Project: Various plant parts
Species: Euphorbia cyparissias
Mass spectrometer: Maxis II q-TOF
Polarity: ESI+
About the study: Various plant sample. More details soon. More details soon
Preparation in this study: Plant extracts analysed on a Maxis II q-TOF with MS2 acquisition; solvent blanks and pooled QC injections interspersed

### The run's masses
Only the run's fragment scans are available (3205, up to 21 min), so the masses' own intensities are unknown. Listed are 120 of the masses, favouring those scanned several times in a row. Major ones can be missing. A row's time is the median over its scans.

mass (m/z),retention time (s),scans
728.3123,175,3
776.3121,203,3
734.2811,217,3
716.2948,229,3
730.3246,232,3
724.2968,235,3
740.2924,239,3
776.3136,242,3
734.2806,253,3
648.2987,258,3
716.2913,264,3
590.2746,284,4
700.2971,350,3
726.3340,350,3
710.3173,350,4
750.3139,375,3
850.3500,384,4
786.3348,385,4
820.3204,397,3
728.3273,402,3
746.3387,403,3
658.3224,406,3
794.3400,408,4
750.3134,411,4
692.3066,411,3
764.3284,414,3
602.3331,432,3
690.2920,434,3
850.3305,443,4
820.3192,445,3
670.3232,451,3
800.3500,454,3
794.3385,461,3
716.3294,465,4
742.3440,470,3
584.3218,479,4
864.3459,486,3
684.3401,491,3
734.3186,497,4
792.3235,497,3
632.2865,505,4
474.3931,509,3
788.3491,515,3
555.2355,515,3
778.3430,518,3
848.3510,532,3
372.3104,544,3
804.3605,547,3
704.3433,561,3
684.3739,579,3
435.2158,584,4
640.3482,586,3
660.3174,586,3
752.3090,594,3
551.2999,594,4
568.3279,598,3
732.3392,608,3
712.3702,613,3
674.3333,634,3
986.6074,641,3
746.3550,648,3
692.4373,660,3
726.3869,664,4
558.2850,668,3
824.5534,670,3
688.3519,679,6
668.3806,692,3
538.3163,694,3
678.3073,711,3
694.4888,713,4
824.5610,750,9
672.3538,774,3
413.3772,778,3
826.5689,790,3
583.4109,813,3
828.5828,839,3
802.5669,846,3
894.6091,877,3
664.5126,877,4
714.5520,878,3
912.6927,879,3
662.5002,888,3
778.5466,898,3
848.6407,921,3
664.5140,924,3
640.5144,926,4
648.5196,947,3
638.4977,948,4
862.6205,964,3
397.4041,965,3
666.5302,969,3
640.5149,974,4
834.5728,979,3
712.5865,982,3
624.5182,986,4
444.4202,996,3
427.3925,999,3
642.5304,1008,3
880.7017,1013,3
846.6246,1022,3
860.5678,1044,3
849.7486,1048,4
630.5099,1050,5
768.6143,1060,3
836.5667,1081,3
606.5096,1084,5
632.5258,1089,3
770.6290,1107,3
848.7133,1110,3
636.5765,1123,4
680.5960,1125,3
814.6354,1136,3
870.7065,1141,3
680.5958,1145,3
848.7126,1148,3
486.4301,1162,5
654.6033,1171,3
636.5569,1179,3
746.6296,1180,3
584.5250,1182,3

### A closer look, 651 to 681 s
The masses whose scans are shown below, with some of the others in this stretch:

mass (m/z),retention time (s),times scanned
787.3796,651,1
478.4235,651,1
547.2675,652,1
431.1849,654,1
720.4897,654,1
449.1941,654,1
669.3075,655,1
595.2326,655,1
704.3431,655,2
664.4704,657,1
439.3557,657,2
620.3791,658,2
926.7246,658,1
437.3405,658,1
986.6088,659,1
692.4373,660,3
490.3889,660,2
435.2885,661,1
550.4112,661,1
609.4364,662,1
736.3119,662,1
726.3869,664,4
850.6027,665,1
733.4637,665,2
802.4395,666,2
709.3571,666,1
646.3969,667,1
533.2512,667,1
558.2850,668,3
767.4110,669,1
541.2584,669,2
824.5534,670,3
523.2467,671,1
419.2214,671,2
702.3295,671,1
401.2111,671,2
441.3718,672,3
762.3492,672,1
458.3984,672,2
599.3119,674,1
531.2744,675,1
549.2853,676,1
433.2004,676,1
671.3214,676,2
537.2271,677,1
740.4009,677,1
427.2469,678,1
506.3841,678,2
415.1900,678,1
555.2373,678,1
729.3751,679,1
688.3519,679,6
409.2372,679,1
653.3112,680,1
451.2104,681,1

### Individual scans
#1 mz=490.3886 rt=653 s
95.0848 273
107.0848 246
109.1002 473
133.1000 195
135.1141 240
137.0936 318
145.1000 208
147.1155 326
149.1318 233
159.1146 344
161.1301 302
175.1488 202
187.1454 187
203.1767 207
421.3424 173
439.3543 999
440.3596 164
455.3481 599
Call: Ion formula C30H52NO4+; adduct and structure open.

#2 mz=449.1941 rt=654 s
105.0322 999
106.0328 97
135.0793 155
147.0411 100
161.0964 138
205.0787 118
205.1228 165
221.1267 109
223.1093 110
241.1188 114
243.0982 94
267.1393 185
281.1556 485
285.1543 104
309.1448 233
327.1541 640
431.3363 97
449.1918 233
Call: Tentative formulas, best first: C19H33N2O8S+ 0.09. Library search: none.

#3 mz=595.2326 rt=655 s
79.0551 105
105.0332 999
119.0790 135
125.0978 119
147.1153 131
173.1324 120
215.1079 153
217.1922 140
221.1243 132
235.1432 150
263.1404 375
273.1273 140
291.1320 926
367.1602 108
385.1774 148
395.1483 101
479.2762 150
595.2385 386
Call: By mass alone: 173.1324 C13H17+, 79.0551 C6H7+. No formula scored well. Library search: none.

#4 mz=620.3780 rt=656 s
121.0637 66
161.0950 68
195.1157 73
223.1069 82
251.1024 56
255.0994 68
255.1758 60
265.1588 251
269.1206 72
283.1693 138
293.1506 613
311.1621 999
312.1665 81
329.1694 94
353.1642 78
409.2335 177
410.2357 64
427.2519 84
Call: Best ion formula, uncertain: C34H54NO9+. Confidence 0.51.
Peak formulas, by exact mass:
  121.0637: C8H9O+
  161.0950: C11H13O+
  195.1157: C15H15+
  255.1758: C18H23O+
  265.1588: C19H21O+
  283.1693: C19H23O2+
  311.1621: C20H23O3+

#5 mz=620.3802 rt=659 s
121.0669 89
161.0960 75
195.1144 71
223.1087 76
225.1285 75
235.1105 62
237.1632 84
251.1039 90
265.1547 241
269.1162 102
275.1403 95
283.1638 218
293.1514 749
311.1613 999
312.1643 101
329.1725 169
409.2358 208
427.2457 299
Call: Best ion formula, uncertain: C34H54NO9+.

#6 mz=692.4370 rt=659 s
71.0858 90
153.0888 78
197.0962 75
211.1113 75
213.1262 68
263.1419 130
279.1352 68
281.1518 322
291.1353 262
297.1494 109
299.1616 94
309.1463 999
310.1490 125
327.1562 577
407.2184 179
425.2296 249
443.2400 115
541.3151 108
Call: Likely formula C38H58O10 ([M+NH4]+, ion C38H62NO10+). Confidence 0.98. Class: Prenol lipids.
Peak formulas, by exact mass:
  71.0858: C5H11+
  197.0962: C14H13O+
  211.1113: C15H15O+
  213.1262: C15H17O+
  263.1419: C19H19O+
  281.1518: C19H21O2+
  297.1494: C19H21O3+
  309.1463: C20H21O3+
  443.2400: C26H35O6+

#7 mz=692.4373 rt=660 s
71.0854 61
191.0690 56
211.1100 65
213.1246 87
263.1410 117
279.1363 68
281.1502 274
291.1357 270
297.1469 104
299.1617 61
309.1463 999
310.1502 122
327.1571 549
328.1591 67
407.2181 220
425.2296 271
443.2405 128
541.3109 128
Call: Ion formula C38H62NO10+; adduct and structure open. Confidence 0.98.
Peak formulas, by exact mass:
  71.0854: C5H11+
  191.0690: C11H11O3+
  263.1410: C19H19O+
  279.1363: C19H19O2+
  291.1357: C20H19O2+
  297.1469: C19H21O3+
  309.1463: C20H21O3+
  327.1571: C20H23O4+
  443.2405: C26H35O6+

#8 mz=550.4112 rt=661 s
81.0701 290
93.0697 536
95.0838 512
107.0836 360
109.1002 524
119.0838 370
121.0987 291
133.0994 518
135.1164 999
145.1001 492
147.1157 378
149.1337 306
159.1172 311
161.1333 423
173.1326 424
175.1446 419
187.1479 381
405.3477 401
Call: Ion formula C32H56NO6+; adduct and structure open. Confidence 1.00.
Peak formulas, by exact mass:
  81.0701: C6H9+
  93.0697: C7H9+
  109.1002: C8H13+
  135.1164: C10H15+
  145.1001: C11H13+
  147.1157: C11H15+
  149.1337: C11H17+
  159.1172: C12H15+
  161.1333: C12H17+
  173.1326: C13H17+
  187.1479: C14H19+

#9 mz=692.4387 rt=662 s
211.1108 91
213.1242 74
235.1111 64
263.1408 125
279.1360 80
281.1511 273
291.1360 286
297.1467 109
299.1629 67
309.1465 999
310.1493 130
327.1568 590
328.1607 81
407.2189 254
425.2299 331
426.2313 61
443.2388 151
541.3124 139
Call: Likely formula C38H58O10 ([M+NH4]+, ion C38H62NO10+). Confidence 0.98. Class: Prenol lipids.
Peak formulas, by exact mass:
  211.1108: C15H15O+
  235.1111: C17H15O+
  279.1360: C19H19O2+
  291.1360: C20H19O2+
  297.1467: C19H21O3+
  299.1629: C19H23O3+
  309.1465: C20H21O3+
  327.1568: C20H23O4+

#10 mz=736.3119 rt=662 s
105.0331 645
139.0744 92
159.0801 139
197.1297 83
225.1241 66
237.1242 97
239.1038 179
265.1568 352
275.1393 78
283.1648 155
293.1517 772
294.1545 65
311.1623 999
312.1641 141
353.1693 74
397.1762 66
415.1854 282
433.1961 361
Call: Best ion formula, uncertain: C43H46NO10+. Confidence 0.85. Class: Prenol lipids.
Peak formulas, by exact mass:
  105.0331: C7H5O+
  139.0744: C8H11O2+
  159.0801: C11H11O+
  265.1568: C19H21O+
  293.1517: C20H21O2+
  311.1623: C20H23O3+
  415.1854: C19H29NO9+•
  433.1961: C34H25+

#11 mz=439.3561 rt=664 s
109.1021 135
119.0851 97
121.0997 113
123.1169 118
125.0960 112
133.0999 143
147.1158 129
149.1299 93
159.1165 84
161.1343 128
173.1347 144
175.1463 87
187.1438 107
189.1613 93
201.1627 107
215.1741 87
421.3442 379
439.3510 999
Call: Precursor loses H2O to 421.3442. By mass alone: 159.1165 C12H15+, 123.1169 C9H15+, 119.0851 C9H11+, 109.1021 C8H13+. No formula scored well. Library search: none.

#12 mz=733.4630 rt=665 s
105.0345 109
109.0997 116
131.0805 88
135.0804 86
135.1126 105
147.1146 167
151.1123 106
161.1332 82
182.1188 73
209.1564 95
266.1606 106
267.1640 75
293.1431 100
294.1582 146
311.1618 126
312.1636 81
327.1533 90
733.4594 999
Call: Best ion formula, uncertain: C40H65N2O10+. This ion alone may not settle the call. Confidence 0.89.
Peak formulas, by exact mass:
  105.0345: C7H5O+
  131.0805: C5H11N2O2+
  135.0804: C9H11O+
  135.1126: C5H15N2O2+
  151.1123: C10H15O+
  161.1332: C12H17+
  182.1188: C10H16NO2+
  266.1606: C11H24NO6+
  293.1431: C19H19NO2+•
  294.1582: C15H22N2O4+•
  312.1636: C12H26NO8+
  327.1533: C15H23N2O6+
  733.4594: precursor

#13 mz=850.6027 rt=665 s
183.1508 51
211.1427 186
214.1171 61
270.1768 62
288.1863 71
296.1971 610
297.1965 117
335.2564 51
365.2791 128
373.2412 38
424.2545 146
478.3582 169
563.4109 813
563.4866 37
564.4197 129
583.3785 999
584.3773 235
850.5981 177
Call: Likely formula C44H79N7O9 ([M+H]+, ion C44H80N7O9+). Confidence 0.75.
Peak formulas, by exact mass:
  270.1768: C8H24N5O5+
  296.1971: C15H26N3O3+
  297.1965: C19H25N2O+
  365.2791: C21H37N2O3+
  478.3582: C22H48N5O6+
  583.3785: C28H51N6O7+
  850.5981: precursor
Structure candidates for C44H79N7O9 [M+H]+, most likely first:
  0.38 Halovir J, CCCCCCCCCCCC(=O)NC(C)(C)C(=O)N1CCCC1C(=O)NC(CC(C)C)C(=O)NC(C)(C)C(=O)NC(CCC(N)=O)C(=O)NC(COC(C)=O)CC(C)C
  0.62 not listed

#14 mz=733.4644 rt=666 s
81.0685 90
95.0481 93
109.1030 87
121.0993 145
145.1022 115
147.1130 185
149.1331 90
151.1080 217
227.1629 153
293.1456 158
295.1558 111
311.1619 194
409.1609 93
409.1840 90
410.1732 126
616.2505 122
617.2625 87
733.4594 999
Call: By mass alone: 149.1331 C11H17+, 145.1022 C11H13+. No formula scored well. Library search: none.

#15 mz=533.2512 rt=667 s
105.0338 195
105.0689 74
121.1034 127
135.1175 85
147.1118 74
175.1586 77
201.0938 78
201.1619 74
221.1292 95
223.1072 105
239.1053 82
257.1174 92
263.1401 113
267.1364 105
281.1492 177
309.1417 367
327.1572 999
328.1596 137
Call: By mass alone: 147.1118 C6H15N2O2+, 135.1175 C10H15+. No formula scored well. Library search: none.

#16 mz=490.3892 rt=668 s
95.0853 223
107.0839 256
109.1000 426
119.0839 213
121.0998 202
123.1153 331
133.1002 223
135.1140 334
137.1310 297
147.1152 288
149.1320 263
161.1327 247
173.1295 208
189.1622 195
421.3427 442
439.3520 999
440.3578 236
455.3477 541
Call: Ion formula C30H52NO4+; adduct and structure open. A better scan would help confirm this.

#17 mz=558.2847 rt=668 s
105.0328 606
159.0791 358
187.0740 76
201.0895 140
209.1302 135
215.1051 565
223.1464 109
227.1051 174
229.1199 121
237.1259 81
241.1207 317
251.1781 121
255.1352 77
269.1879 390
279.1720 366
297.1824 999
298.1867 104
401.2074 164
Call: Likely formula C34H36O6 ([M+NH4]+, ion C34H40NO6+). Confidence 0.99.
Peak formulas, by exact mass:
  105.0328: C7H5O+
  187.0740: C12H11O2+
  201.0895: C13H13O2+
  215.1051: C14H15O2+
  223.1464: C17H19+
  227.1051: C15H15O2+
  237.1259: C17H17O+
  241.1207: C16H17O2+
  251.1781: C19H23+
  269.1879: C19H25O+

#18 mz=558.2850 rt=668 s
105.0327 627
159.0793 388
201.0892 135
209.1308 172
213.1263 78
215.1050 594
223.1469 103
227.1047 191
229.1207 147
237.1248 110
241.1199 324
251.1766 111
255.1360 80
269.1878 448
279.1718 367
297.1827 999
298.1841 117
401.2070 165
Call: Likely formula C34H36O6 ([M+NH4]+, ion C34H40NO6+). Confidence 0.99.
Peak formulas, by exact mass:
  105.0327: C7H5O+
  159.0793: C11H11O+
  209.1308: C16H17+
  213.1263: C15H17O+
  215.1050: C14H15O2+
  223.1469: C17H19+
  229.1207: C15H17O2+
  255.1360: C17H19O2+
  269.1878: C19H25O+
  297.1827: C20H25O2+

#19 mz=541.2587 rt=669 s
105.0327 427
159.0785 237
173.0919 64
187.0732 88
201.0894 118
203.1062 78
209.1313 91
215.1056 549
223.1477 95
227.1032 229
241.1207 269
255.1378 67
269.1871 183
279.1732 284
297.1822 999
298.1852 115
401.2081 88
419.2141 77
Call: Elutes with scan 17, and the two masses fit one molecule, C34H36O6, as [M+NH4]+ there and [M+H]+ here. So this ion is probably C34H37O6+.

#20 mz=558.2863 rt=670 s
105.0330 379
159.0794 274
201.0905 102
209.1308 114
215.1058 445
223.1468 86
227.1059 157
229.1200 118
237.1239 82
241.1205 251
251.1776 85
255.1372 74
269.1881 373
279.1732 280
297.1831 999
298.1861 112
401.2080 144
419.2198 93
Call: Likely formula C34H36O6 ([M+NH4]+, ion C34H40NO6+). Confidence 0.99.
Peak formulas, by exact mass:
  105.0330: C7H5O+
  159.0794: C11H11O+
  201.0905: C13H13O2+
  209.1308: C16H17+
  215.1058: C14H15O2+
  223.1468: C17H19+
  227.1059: C15H15O2+
  241.1205: C16H17O2+
  251.1776: C19H23+
  255.1372: C17H19O2+
  269.1881: C19H25O+
  279.1732: C20H23O+
  297.1831: C20H25O2+
  401.2080: C27H29O3+
  419.2198: C27H31O4+

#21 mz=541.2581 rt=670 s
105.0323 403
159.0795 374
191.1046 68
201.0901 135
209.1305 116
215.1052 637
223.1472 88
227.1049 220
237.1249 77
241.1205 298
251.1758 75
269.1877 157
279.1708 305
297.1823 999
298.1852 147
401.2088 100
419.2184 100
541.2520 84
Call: Appears at about the same time as scan 17, and the two masses fit one molecule, C34H36O6, as [M+NH4]+ there and [M+H]+ here. So this ion is probably C34H37O6+.
Peak formulas, by exact mass:
  105.0323: C7H5O+
  159.0795: C11H11O+
  201.0901: C13H13O2+
  215.1052: C14H15O2+
  223.1472: C17H19+
  227.1049: C15H15O2+
  241.1205: C16H17O2+
  401.2088: C27H29O3+
  419.2184: C27H31O4+
  541.2520: precursor

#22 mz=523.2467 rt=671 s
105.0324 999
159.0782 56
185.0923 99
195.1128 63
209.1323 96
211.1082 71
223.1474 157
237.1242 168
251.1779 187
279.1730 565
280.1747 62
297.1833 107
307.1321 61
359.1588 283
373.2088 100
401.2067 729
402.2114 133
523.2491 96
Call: Comes out with scan 17, and the two masses fit one molecule, C34H36O6, as [M+NH4]+ there and [M+H-H2O]+ here. So this ion is probably C34H35O5+.
Peak formulas, by exact mass:
  105.0324: C7H5O+
  209.1323: C16H17+
  223.1474: C17H19+
  251.1779: C19H23+
  279.1730: C20H23O+
  297.1833: C20H25O2+
  307.1321: C20H19O3+
  523.2491: precursor

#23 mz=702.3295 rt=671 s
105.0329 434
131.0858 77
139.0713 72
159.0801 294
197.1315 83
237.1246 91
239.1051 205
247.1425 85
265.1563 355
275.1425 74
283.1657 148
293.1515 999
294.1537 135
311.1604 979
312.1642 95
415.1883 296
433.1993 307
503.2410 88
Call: Best ion formula, uncertain: C40H48NO10+. Confidence 0.60.
Peak formulas, by exact mass:
  105.0329: C7H5O+
  131.0858: C10H11+
  159.0801: C11H11O+
  197.1315: C15H17+
  239.1051: C16H15O2+
  275.1425: C20H19O+
  293.1515: C20H21O2+
  415.1883: C27H27O4+
  433.1993: C27H29O5+
  503.2410: C31H35O6+

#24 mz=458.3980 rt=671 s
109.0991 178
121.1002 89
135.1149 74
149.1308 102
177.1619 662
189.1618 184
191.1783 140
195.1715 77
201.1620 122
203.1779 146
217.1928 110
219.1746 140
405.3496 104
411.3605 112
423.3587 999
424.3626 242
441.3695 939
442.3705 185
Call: Ion formula C30H52NO2+; adduct and structure open. This ion alone may not settle the call.

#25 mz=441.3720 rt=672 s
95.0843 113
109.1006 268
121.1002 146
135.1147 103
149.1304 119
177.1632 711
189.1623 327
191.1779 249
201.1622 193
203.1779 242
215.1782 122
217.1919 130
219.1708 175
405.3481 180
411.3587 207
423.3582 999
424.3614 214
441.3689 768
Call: Ion formula C30H49O2+; adduct and structure open. Confidence 1.00.
Peak formulas, by exact mass:
  95.0843: C7H11+
  109.1006: C8H13+
  121.1002: C9H13+
  177.1632: C13H21+
  189.1623: C14H21+
  191.1779: C14H23+
  201.1622: C15H21+
  203.1779: C15H23+
  215.1782: C16H23+
  441.3689: precursor

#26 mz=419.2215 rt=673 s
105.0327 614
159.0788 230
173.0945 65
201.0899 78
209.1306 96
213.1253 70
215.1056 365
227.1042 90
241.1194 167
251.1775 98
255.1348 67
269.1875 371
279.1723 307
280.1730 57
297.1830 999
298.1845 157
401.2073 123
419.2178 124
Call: No formula scored well. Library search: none.

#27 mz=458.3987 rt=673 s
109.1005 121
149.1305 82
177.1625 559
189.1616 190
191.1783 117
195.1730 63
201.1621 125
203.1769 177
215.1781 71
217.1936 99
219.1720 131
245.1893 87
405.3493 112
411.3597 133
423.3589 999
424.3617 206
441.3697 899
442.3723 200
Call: Ion formula C30H52NO2+; adduct and structure open. Confidence 1.00.
Peak formulas, by exact mass:
  109.1005: C8H13+
  177.1625: C13H21+
  191.1783: C14H23+
  195.1730: C13H23O+
  215.1781: C16H23+
  217.1936: C16H25+
  245.1893: C17H25O+
  405.3493: C30H45+
  411.3597: C29H47O+
  423.3589: C30H47O+
  441.3697: C30H49O2+

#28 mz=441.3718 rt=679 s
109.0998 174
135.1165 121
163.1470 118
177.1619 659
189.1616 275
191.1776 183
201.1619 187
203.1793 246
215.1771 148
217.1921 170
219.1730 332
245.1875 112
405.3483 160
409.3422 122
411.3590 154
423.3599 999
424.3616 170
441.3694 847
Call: Ion formula C30H49O2+; adduct and structure open. A better scan would help confirm this.

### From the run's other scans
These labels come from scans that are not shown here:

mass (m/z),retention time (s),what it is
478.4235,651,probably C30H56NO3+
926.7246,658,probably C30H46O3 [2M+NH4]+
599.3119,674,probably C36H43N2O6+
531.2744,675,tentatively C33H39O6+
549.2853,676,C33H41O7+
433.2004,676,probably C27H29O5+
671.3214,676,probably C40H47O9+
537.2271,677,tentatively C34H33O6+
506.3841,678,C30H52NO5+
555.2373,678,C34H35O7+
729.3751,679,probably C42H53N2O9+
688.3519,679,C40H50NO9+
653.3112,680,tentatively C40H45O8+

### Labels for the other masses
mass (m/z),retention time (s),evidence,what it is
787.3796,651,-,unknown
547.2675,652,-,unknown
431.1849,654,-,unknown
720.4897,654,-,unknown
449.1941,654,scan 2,unknown
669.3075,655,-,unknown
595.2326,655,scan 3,unknown
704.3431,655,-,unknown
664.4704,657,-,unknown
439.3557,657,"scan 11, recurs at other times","unknown (perhaps background, or a peak's tail)"
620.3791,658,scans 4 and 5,tentatively C34H54NO9+
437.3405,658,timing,probably [M+H-H2O]+ of the molecule that gives 926.7246 (C30H46O3)
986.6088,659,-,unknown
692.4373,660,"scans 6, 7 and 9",probably C38H58O10 [M+NH4]+
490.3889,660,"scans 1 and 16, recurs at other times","probably C30H52NO4+ (perhaps background, or a peak's tail)"
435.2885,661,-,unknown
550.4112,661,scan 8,C32H56NO6+
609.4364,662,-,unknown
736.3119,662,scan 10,tentatively C43H46NO10+
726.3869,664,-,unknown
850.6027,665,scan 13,probably C44H79N7O9 [M+H]+
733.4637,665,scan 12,tentatively C40H65N2O10+
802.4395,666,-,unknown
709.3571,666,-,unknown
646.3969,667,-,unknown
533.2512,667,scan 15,unknown
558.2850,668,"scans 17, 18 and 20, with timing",probably [M+NH4]+ of the molecule that gives 541.2584 (C34H36O6)
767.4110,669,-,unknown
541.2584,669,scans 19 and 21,probably C34H36O6 [M+H]+
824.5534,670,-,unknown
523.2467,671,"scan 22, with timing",probably [M+H-H2O]+ of the molecule that gives 541.2584 (C34H36O6)
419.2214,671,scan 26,unknown
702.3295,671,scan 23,tentatively C40H48NO10+
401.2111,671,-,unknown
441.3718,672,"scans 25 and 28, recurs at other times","C30H49O2+ (perhaps background, or a peak's tail)"
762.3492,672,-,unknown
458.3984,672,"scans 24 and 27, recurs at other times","probably C30H52NO2+ (perhaps background, or a peak's tail)"
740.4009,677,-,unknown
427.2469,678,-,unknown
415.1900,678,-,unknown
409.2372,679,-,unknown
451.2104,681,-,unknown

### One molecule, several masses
- At 658 s, 2 masses probably come from one molecule, C30H46O3: 926.7246 [2M+NH4]+ and 437.3405 [M+H-H2O]+.
- At 669 s, 3 masses probably come from one molecule, C34H36O6: 541.2584 [M+H]+, 558.2850 [M+NH4]+ and 523.2467 [M+H-H2O]+.